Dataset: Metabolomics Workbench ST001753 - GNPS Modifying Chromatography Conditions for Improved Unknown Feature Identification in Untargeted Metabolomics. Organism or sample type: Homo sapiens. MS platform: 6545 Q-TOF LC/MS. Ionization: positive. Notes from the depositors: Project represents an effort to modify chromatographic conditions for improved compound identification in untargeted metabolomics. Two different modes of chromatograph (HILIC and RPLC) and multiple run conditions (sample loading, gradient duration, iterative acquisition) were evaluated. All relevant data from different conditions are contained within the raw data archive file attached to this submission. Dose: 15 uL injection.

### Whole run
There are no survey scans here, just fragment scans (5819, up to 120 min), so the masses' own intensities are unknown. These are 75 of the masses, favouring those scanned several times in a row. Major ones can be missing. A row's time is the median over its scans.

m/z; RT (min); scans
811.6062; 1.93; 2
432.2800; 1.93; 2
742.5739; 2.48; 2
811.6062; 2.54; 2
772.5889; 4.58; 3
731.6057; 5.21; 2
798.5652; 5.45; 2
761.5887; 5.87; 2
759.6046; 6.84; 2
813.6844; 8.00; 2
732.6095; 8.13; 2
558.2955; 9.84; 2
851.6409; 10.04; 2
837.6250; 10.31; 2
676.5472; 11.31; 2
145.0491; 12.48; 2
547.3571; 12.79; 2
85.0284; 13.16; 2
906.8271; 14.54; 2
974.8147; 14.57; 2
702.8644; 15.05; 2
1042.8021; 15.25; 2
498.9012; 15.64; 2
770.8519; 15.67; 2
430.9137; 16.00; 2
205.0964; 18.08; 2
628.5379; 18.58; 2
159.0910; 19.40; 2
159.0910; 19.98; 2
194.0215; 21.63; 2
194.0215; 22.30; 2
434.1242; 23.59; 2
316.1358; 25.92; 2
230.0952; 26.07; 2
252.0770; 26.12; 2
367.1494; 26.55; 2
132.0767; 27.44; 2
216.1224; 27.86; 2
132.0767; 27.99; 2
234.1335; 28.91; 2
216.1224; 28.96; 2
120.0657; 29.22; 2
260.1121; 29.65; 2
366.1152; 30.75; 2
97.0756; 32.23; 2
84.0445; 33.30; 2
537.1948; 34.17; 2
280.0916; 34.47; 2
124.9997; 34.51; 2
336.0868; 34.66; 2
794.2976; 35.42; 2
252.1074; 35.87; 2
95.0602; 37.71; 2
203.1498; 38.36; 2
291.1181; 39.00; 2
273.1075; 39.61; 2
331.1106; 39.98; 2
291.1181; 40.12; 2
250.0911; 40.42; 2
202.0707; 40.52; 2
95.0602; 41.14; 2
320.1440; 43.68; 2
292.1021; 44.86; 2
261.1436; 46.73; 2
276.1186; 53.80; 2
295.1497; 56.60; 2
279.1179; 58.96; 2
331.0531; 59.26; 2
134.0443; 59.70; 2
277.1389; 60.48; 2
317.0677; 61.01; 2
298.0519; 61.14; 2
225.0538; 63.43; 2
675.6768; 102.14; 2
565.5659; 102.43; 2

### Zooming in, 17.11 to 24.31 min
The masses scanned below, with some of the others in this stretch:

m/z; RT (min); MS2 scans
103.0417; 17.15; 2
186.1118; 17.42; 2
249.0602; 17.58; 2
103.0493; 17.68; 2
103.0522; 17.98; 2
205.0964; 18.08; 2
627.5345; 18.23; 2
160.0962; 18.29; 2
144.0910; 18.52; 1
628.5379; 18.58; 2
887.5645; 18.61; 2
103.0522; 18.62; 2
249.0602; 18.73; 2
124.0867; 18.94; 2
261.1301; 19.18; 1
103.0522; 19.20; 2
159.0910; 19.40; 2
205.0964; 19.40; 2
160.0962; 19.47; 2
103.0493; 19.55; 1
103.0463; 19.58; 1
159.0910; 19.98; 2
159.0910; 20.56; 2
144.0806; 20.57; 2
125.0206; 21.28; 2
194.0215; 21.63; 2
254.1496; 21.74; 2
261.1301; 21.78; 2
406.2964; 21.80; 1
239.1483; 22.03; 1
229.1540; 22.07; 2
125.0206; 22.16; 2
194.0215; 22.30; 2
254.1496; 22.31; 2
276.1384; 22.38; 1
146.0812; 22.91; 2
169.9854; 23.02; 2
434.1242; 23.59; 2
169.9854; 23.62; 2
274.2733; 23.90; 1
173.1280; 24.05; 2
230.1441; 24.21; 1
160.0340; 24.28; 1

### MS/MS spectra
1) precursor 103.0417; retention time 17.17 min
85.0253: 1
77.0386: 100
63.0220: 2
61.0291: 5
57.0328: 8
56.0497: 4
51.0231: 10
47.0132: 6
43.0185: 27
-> Unassigned.

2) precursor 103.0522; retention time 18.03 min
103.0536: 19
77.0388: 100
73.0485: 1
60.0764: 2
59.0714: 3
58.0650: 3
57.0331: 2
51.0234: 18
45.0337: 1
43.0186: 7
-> Best ion formula, uncertain: C8H7+. Confidence 0.82.

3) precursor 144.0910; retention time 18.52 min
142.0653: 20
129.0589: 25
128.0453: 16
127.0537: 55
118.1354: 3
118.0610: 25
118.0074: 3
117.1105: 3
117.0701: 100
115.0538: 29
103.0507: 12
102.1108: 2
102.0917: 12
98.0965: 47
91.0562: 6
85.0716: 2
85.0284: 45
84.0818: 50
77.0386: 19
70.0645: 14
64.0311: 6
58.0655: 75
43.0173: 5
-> By mass alone: 102.0917 C5H12NO+, 98.0965 C6H12N+, 85.0284 C4H5O2+, 84.0818 C5H10N+. Commonly read as 84.0818 (lysine or pipecolate immonium), though other structures fit.

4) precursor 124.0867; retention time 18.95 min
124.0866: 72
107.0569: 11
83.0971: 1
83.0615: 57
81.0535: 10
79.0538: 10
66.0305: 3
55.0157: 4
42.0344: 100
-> Ion formula C6H10N3+; adduct and structure open. This scan alone may not settle the call. Confidence 0.96.

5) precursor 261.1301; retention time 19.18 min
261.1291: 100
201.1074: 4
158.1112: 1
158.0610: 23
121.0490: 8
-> Best ion formula, uncertain: C10H22NaO6+. This ion alone may not settle the call.

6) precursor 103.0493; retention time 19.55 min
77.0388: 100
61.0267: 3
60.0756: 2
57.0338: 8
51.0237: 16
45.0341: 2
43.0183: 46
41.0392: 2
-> By mass alone: 57.0338 C3H5O+, 43.0183 C2H3O+.

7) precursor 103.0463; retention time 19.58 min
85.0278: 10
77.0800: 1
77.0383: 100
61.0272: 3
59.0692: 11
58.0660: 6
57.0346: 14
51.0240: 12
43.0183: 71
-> By mass alone: 58.0660 C3H8N+.

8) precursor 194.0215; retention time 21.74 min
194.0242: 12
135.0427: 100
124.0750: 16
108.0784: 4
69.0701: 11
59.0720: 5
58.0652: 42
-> By mass alone: 58.0652 C3H8N+.

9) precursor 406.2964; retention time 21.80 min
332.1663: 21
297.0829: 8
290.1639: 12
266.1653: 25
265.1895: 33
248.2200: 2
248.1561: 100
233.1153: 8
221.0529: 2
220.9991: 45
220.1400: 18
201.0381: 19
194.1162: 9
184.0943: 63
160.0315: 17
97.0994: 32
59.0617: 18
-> Best ion formula, uncertain: C24H40NO4+. This scan alone may not settle the call. Some main peaks are unassigned, so the spectrum may be mixed.

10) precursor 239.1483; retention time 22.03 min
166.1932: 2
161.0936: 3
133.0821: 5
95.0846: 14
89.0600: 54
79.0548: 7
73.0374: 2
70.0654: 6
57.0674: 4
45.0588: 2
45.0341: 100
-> [M+H]+ of C10H22O6; probably pentaethylene glycol, OCCOCCOCCOCCOCCO or a near isomer. Confidence 0.79.
Ranked candidates for C10H22O6 [M+H]+: pentaethylene glycol, OCCOCCOCCOCCOCCO 0.37; something else 0.63

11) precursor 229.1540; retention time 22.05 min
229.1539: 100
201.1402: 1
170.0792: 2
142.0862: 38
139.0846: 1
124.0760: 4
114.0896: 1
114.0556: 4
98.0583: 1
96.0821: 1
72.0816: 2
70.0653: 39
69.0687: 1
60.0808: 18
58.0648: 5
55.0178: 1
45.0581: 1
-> Assigned ions: 142.0862 C7H12NO2+, 124.0760 C7H10NO+, 114.0556 C5H8NO2+, 70.0653 C4H8N+, 60.0808 C3H10N+, 58.0648 C3H8N+. Likely Tmap, CC(C(=O)N1CCCC1C(=O)[O-])[N+](C)(C)C (C11H21N2O3, [M]+). Confidence 0.70.
Ranked candidates for C11H20N2O3 [M]+: Tmap, CC(C(=O)N1CCCC1C(=O)[O-])[N+](C)(C)C 0.70; something else 0.30

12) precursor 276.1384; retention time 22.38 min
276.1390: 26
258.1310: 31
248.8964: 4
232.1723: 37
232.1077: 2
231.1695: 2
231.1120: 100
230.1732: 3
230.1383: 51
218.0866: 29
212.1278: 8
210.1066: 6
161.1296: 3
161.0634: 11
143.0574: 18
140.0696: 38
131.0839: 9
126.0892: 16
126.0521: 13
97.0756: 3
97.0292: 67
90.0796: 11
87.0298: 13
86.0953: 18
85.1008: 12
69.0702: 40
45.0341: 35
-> By mass alone: 97.0292 C5H5O2+, 86.0953 C5H12N+, 85.1008 C6H13+, 69.0702 C5H9+, 45.0341 C2H5O+. Commonly read as 86.0953 (leucine or isoleucine immonium), though other structures fit.

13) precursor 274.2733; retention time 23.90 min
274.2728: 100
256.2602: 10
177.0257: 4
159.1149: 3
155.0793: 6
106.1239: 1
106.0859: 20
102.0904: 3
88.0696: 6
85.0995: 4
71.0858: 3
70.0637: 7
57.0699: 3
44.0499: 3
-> C16H36NO2+; most likely C16H35NO2 as [M+H]+. No structure assigned.

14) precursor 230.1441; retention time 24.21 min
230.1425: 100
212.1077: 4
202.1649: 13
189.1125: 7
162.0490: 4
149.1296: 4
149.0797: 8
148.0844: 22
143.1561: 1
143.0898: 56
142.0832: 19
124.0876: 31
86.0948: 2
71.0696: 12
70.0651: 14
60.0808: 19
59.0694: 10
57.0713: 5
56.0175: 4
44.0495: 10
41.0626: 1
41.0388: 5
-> By mass alone: 41.0388 C3H5+.

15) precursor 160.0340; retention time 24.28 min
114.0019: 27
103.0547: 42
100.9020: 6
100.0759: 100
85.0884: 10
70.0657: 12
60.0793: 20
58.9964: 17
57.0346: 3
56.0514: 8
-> Unknown.

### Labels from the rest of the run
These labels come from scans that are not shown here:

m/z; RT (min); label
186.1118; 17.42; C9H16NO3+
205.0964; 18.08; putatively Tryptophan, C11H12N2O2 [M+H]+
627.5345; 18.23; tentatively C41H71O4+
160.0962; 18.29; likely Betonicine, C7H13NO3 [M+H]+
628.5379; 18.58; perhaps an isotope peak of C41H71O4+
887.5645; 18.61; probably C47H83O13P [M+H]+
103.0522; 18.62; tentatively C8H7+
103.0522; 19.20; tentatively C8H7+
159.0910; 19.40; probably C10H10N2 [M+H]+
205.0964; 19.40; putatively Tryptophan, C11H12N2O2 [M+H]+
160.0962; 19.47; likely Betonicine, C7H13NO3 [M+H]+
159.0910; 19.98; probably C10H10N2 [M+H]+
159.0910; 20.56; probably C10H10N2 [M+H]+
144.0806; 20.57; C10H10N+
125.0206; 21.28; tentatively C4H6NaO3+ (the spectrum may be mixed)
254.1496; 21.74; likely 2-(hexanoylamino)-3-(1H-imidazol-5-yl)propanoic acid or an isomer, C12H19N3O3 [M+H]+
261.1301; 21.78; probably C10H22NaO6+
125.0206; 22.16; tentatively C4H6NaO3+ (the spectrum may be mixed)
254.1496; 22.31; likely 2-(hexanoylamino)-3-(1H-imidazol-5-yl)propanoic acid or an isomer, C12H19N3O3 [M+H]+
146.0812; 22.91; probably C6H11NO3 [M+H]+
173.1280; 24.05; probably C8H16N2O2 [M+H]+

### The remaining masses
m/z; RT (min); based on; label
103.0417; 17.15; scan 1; unassigned
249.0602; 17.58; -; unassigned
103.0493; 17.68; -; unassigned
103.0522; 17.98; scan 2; tentatively C8H7+
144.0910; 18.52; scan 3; unassigned
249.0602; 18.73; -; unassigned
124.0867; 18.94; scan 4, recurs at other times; probably C6H10N3+ (perhaps background, or a peak's tail)
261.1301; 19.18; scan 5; tentatively C10H22NaO6+
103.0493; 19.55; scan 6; unassigned
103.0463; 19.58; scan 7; unassigned
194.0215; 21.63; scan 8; unassigned
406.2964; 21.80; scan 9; tentatively C24H40NO4+ (the spectrum may be mixed)
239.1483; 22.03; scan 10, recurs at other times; likely pentaethylene glycol or an isomer, C10H22O6 [M+H]+, usually a lab contaminant (perhaps background, or a peak's tail)
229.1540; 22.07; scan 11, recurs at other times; likely Tmap, C11H21N2O3 [M]+ (perhaps background, or a peak's tail)
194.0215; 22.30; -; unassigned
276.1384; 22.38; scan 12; unassigned
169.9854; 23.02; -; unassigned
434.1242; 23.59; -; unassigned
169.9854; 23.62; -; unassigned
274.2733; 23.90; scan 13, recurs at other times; probably C16H35NO2 [M+H]+ (perhaps background, or a peak's tail)
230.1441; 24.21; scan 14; unassigned
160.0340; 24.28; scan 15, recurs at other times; unassigned (perhaps background, or a peak's tail)